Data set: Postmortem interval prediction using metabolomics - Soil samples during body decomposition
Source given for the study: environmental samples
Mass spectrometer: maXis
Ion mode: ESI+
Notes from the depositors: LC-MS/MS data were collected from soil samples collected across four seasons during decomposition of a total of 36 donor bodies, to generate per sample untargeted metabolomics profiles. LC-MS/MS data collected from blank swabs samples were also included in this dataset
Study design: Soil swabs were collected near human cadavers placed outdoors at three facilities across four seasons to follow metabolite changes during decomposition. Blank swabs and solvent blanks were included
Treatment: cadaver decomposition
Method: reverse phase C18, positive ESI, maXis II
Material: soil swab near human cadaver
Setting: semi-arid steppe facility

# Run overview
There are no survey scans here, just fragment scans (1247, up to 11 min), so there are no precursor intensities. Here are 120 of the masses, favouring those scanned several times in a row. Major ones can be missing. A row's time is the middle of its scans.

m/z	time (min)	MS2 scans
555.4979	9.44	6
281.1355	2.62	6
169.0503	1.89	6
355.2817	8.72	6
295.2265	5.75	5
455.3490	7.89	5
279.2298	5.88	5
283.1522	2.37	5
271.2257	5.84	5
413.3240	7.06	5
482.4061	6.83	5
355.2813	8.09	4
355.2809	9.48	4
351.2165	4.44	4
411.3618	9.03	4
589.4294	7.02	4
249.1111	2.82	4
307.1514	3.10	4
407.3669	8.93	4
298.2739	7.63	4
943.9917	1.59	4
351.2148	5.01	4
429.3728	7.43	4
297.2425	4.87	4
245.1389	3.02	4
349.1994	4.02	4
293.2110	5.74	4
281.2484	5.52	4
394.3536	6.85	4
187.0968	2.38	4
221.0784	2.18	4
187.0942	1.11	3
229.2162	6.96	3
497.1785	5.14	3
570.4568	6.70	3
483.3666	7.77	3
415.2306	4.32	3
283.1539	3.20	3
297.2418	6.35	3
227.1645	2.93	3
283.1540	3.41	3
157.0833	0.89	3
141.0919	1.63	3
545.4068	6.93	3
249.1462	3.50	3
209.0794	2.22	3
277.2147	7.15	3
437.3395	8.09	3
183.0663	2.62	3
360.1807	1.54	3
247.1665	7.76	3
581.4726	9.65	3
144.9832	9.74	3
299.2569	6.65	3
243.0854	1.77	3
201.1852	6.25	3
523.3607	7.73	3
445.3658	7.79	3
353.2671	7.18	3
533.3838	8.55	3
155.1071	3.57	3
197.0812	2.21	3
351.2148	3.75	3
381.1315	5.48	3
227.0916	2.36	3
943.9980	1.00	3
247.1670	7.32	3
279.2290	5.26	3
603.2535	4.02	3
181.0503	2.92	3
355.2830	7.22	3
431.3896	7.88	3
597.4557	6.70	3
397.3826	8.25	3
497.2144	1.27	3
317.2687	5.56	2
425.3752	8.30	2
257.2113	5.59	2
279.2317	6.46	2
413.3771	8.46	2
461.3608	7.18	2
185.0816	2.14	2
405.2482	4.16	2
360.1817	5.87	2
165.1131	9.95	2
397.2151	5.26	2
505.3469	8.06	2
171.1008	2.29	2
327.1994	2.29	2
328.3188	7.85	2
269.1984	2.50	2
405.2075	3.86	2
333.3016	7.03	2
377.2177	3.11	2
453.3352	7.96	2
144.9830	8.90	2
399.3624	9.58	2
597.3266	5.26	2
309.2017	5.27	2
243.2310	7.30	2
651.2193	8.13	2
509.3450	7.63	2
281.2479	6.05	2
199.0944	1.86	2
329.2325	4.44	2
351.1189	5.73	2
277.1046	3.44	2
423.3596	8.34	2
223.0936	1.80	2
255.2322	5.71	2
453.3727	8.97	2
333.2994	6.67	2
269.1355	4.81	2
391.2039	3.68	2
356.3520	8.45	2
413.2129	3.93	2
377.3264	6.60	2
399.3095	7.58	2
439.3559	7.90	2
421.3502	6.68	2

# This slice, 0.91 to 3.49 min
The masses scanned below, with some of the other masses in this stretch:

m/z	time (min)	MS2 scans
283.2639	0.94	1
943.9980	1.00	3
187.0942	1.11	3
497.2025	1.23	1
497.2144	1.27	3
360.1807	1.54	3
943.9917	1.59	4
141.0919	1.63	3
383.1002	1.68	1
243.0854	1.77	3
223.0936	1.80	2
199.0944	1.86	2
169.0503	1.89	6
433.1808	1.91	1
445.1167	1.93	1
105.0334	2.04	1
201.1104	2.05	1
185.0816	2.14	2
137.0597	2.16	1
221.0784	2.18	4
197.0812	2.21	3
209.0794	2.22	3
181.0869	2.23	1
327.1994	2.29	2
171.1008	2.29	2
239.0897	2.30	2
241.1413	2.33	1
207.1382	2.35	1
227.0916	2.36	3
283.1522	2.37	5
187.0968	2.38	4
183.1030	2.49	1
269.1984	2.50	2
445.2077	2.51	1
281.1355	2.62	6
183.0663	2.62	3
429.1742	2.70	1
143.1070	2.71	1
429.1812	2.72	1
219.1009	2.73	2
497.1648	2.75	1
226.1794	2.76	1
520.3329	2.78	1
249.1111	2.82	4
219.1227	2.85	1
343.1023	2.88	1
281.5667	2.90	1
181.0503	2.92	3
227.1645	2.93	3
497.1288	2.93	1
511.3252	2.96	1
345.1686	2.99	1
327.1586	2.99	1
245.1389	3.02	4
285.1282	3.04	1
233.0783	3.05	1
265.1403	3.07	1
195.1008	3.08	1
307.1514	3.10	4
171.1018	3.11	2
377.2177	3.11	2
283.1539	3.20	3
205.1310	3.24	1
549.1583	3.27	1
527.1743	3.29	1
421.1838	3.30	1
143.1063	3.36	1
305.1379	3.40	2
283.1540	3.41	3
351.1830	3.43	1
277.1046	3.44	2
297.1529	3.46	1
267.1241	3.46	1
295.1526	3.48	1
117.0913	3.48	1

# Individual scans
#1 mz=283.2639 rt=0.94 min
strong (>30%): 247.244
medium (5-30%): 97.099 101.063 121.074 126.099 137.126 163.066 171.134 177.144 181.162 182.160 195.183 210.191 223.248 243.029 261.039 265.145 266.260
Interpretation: Ion formula probably C18H35O2+. Much of the strong signal is not assigned to this ion.

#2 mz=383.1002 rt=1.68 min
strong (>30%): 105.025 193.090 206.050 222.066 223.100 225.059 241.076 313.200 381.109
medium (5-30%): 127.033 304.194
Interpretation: Candidate ion formulas, none certain: C15H19N4O6S+ 0.15. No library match.

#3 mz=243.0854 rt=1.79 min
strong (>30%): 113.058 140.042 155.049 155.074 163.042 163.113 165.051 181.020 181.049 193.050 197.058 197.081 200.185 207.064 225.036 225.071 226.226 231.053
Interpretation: Precursor loses 2 H2O to 207.064, CH2O2 to 197.081. Formula: undetermined. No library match.

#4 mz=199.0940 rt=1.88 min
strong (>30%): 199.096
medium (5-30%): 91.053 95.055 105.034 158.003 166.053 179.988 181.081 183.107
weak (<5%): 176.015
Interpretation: Ion formula probably C10H15O4+. This scan alone may not settle the call.

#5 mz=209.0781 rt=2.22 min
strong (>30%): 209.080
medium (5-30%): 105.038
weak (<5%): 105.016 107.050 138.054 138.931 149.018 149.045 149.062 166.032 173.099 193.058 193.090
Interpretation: Ion formula probably C11H13O4+. This scan alone may not settle the call.

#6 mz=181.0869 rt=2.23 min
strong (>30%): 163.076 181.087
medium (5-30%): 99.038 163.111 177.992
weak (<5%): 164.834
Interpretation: C10H13O3+; most likely C10H12O3 as [M+H]+. No structure assigned. This scan alone may not settle the call. Estimated probability 0.86.
Possible structures for C10H12O3 [M+H]+ (probability): 9% 1-hydroxyadamantane-2,6-dione, O=C1C2CC3CC1CC(O)(C2)C3=O; 3% O=C1CC2CC2(C2=CCCCO2)O1; 3% 1-(2-ethyl-4,6-dihydroxyphenyl)ethanone, CCc1cc(O)cc(O)c1C(C)=O; 85% none of these
Peaks: 163.076 = C10H11O2+ (H2O lost); 181.087 = C10H13O3+ precursor

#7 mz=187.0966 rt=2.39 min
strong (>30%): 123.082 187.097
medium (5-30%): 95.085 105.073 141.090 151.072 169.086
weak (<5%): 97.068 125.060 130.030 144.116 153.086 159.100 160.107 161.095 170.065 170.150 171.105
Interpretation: C9H15O4+; most likely C9H14O4 as [M+H]+. No structure assigned. Estimated probability 0.93.
Possible structures for C9H14O4 [M+H]+ (probability): 6% 3-(7-oxooxepan-2-yl)propanoic acid, O=C(O)CCC1CCCCC(=O)O1; 94% none of these
Peaks: 95.085 = C7H11+ (C2H4O4 lost); 123.082 = C8H11O+ (CH2O2 + H2O lost); 125.060 = C7H9O2+ (C2H6O2 lost); 141.090 = C8H13O2+ (CH2O2 lost); 159.100 = C8H15O3+ (CO lost); 169.086 = C9H13O3+ (H2O lost); 187.097 = C9H15O4+ precursor

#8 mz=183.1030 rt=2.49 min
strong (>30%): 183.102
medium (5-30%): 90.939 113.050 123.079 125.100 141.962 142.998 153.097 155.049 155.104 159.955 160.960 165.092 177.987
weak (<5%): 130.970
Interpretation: Ion formula probably C10H15O3+. This scan alone may not settle the call.

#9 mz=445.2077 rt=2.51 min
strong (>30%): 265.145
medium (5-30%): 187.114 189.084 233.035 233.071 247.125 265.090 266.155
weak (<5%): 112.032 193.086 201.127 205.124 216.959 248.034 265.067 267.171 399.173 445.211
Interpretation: C21H33O10+; most likely C21H32O10 as [M+H]+. No structure assigned. This scan alone may not settle the call. Estimated probability 0.77.
Possible structures for C21H32O10 [M+H]+ (probability): 15% dihydrophaseic acid 4-O-glucoside, CC(C=CC1(O)C2(C)COC1(C)CC(OC1OC(CO)C(O)C(O)C1O)C2)=CC(=O)O; 85% none of these
Peaks: 201.127 = C14H17O+; 205.124 = C13H17O2+; 265.090 = C10H17O8+; 265.145 = C15H21O4+; 267.171 = C19H23O+; 445.211 = C21H33O10+ precursor

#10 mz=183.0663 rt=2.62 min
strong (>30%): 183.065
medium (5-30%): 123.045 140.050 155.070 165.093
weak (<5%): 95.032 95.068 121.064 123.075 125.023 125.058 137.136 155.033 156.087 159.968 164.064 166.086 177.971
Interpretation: C9H11O4+; most likely C9H10O4 as [M+H]+. No structure assigned. Estimated probability 0.89.
Peaks: 121.064 = C8H9O+ (CH2O3 lost); 123.045 = C7H7O2+ (C2H4O2 lost); 125.023 = C6H5O3+ (C3H6O lost); 125.058 = C7H9O2+ (C2H2O2 lost); 155.033 = C7H7O4+ (C2H4 lost); 155.070 = C8H11O3+ (CO lost); 183.065 = C9H11O4+ precursor

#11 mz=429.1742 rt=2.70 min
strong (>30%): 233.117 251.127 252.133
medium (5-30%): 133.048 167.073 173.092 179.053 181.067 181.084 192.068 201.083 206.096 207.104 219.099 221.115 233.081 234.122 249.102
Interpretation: Candidate ion formulas, none certain: C21H25N4O6+ 0.08. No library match.

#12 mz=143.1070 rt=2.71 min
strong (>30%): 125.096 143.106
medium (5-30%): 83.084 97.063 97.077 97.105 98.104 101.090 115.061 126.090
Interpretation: C8H15O2+; most likely C8H14O2 as [M+H]+. No structure assigned. Estimated probability 0.96.
Possible structures for C8H14O2 [M+H]+ (probability): 25% CCCC1CCCC(=O)O1; 7% Cyclohexylacetic acid, O=C(O)CC1CCCCC1; 6% 5-ethyl-3,5-dimethyloxolan-2-one, CCC1(C)CC(C)C(=O)O1; 62% none of these
Peaks: 83.084 = C6H11+ (C2H4O2 lost); 97.063 = C6H9O+ (C2H6O lost); 125.096 = C8H13O+ (H2O lost); 143.106 = C8H15O2+ precursor

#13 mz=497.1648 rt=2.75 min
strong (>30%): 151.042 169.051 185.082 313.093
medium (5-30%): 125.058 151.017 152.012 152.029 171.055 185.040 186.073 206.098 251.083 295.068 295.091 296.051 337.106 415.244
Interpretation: Composition C23H29O12+; not identified further. This scan alone may not settle the call. Estimated probability 0.92.
Peaks: 169.051 = C8H9O4+; 185.082 = C9H13O4+; 251.083 = C20H11+; 295.068 = C10H15O10+; 313.093 = C14H17O8+; 337.106 = C20H17O5+

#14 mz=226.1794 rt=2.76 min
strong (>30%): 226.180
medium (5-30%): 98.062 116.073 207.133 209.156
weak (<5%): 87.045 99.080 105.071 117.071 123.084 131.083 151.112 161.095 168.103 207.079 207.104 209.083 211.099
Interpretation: Ion formula probably C13H24NO2+.

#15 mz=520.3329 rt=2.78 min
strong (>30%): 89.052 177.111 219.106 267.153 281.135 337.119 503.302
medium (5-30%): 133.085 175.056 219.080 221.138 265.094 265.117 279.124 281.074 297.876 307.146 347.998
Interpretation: Ion formula probably C22H50NO12+. This scan alone may not settle the call.

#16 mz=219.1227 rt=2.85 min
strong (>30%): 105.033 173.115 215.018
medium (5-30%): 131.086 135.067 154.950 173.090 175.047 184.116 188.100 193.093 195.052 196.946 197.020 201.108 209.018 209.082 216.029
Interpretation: Composition C10H19O5+; not identified further. This scan alone may not settle the call.

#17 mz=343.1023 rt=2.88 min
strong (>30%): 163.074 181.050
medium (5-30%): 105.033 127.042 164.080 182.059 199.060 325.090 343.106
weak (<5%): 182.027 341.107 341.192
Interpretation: Composition C15H19O9+; not identified further. Estimated probability 0.99.
Peaks: 105.033 = C7H5O+; 163.074 = C10H11O2+; 181.050 = C9H9O4+; 199.060 = C9H11O5+; 325.090 = C15H17O8+ (H2O lost); 343.106 = C15H19O9+ precursor

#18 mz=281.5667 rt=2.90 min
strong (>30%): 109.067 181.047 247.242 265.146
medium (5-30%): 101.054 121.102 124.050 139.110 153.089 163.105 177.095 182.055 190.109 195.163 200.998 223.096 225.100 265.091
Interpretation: Formula: undetermined. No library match.

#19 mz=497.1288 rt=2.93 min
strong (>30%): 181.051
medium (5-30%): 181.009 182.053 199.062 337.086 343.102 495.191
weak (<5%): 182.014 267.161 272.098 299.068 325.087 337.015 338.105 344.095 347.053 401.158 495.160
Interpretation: Ion formula probably C22H25O13+. Estimated probability 0.59.
Possible structures for C22H24O13 [M+H]+ (probability): 7% COc1cc(C(=O)OCC2OC(Oc3ccc(O)c(C(=O)O)c3)C(O)C(O)C2O)cc(OC)c1O; 4% COc1cc(C(=O)OCC2OC(Oc3cc(C(=O)O)ccc3O)C(O)C(O)C2O)cc(OC)c1O; 89% none of these
Peaks: 181.051 = C9H9O4+; 199.062 = C9H11O5+; 337.015 = C14H9O10+; 343.102 = C15H19O9+

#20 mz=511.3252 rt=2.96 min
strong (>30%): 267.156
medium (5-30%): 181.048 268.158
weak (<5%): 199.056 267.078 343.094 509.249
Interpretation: Composition C26H48NaO8+; not identified further. Estimated probability 0.98.
Peaks: 267.156 = C13H24NaO4+

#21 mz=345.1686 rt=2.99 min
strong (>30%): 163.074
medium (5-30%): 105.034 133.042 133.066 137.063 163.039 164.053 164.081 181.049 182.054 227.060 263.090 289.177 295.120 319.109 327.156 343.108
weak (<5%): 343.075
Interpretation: C20H25O5+; most likely C20H24O5 as [M+H]+. No structure assigned. Estimated probability 0.82.
Peaks: 105.034 = C7H5O+; 133.066 = C9H9O+; 163.039 = C9H7O3+; 163.074 = C10H11O2+; 181.049 = C9H9O4+; 263.090 = C14H15O5+ (C6H10 lost); 289.177 = C18H25O3+ (C2O2 lost); 327.156 = C20H23O4+ (H2O lost)

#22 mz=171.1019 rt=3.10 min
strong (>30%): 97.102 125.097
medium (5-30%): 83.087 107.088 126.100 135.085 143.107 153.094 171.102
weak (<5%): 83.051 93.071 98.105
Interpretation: Composition C9H15O3+; not identified further. Estimated probability 0.98.
Peaks: 83.087 = C6H11+ (C3H4O3 lost); 93.071 = C7H9+ (C2H6O3 lost); 97.102 = C7H13+ (C2H2O3 lost); 125.097 = C8H13O+ (CH2O2 lost); 143.107 = C8H15O2+ (CO lost); 171.102 = C9H15O3+ precursor

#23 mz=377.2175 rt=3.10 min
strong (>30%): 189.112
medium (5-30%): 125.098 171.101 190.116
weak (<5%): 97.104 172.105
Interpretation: Composition C18H33O8+; not identified further. Estimated probability 1.00.
Peaks: 171.101 = C9H15O3+; 189.112 = C9H17O4+

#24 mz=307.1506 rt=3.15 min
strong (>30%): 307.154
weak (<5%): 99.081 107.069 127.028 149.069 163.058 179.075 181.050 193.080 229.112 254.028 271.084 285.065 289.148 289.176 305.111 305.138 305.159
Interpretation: Ion formula probably C15H24NaO5+. Another ion of the same compound would help confirm this.

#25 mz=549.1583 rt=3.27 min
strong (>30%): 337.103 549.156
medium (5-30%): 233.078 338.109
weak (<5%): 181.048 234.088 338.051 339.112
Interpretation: Ion formula probably C24H30NaO13+. Another ion of the same compound would help confirm this. Estimated probability 0.74.
Peaks: 233.078 = C11H14NaO4+; 337.103 = C18H18NaO5+; 549.156 = C24H30NaO13+ precursor

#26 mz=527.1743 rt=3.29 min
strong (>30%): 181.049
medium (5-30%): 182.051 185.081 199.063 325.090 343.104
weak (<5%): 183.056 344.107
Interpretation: Tentatively COc1cc(C(=O)OCC2OC(Oc3cc(OC)c(OC)c(OC)c3)C(O)C(O)C2O)cc(OC)c1O or a related isomer (C24H30O13, [M+H]+). Estimated probability 0.53.
Possible structures for C24H30O13 [M+H]+ (probability): 12% COc1cc(C(=O)OCC2OC(Oc3cc(OC)c(OC)c(OC)c3)C(O)C(O)C2O)cc(OC)c1O; 4% COc1cc(OC)c(OC2OC(COC(=O)c3cc(OC)c(O)c(OC)c3)C(O)C(O)C2O)c(OC)c1 (in silico); 84% none of these
Peaks: 181.049 = C9H9O4+; 185.081 = C9H13O4+; 325.090 = C15H17O8+; 343.104 = C15H19O9+

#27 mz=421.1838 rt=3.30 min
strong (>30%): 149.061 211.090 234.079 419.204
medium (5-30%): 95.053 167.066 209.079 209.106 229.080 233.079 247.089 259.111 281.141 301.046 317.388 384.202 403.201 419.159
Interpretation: Composition C22H29O8+; not identified further. This scan alone may not settle the call. Much of the strong signal is not assigned to this ion.

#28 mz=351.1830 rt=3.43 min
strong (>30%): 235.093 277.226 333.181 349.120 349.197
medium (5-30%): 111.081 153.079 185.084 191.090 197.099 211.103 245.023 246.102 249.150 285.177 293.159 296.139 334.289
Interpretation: Formula: undetermined. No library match.

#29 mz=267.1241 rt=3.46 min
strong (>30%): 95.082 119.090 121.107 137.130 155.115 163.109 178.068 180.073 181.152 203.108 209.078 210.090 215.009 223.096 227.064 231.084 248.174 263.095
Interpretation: Precursor loses CH2O2 + H2O to 203.108. Formula: undetermined. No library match.

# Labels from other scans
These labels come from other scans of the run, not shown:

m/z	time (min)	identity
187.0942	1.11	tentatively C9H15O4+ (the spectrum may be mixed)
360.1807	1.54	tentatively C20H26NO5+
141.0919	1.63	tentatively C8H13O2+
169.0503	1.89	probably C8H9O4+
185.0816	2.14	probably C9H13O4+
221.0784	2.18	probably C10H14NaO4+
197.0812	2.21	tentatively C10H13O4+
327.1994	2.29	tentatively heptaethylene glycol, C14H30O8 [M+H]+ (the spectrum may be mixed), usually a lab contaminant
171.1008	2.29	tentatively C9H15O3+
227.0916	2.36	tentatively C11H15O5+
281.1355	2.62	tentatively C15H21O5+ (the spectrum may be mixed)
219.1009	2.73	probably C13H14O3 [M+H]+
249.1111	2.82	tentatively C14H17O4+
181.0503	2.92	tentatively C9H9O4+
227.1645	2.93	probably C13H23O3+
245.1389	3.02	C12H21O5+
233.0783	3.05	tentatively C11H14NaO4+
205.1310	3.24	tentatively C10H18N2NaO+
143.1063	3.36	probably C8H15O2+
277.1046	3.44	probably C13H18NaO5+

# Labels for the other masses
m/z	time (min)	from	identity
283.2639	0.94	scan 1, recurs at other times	tentatively C18H35O2+ (the spectrum may be mixed) (perhaps background, or a peak's tail)
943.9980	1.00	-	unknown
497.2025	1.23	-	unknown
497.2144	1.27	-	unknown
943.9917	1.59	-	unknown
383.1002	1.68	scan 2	unknown
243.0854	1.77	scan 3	unknown
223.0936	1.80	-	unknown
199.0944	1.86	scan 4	tentatively C10H15O4+
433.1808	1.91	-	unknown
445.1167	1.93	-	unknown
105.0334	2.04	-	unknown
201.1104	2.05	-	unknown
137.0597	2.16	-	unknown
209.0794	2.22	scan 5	tentatively C11H13O4+
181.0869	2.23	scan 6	probably C10H12O3 [M+H]+
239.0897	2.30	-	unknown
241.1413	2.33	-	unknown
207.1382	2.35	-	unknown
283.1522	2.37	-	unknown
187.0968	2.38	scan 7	probably C9H14O4 [M+H]+
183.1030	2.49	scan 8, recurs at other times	tentatively C10H15O3+ (perhaps background, or a peak's tail)
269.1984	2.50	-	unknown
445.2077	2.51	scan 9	probably C21H32O10 [M+H]+
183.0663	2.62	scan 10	probably C9H10O4 [M+H]+
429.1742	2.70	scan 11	unknown
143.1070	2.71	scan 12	probably C8H14O2 [M+H]+
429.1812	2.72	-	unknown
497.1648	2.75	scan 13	probably C23H29O12+
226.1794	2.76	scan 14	tentatively C13H24NO2+
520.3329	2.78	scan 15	tentatively C22H50NO12+
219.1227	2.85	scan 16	probably C10H19O5+
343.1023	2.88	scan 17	C15H19O9+
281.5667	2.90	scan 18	unknown
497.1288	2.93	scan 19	tentatively C22H25O13+
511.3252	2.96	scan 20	C26H48NaO8+
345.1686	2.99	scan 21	probably C20H24O5 [M+H]+
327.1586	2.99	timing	probably [M+H-H2O]+ of the molecule that gives 345.1686 (C20H24O5)
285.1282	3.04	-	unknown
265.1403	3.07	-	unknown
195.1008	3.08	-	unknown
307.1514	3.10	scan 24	tentatively C15H24NaO5+
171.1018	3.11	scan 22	C9H15O3+
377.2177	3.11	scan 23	C18H33O8+
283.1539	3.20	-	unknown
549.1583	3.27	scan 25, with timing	probably [M+Na]+ of the molecule that gives 527.1743 (C24H30O13)
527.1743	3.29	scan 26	tentatively COc1cc(C(=O)OCC2OC(Oc3cc(OC)c(OC)c(OC)c3)C(O)C(O)C2O)cc(OC)c1O or an isomer, C24H30O13 [M+H]+
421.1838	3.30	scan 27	probably C22H29O8+ (the spectrum may be mixed)
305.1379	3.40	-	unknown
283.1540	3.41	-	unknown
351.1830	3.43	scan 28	unknown
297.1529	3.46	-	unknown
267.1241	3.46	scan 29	unknown
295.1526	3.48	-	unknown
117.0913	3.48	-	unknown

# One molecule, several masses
- At 2.99 min, 2 masses probably come from one molecule, C20H24O5: 345.1686 [M+H]+ and 327.1586 [M+H-H2O]+.
- At 3.29 min, 2 masses probably come from one molecule, tentatively COc1cc(C(=O)OCC2OC(Oc3cc(OC)c(OC)c(OC)c3)C(O)C(O)C2O)cc(OC)c1O or an isomer (C24H30O13): 527.1743 [M+H]+ and 549.1583 [M+Na]+.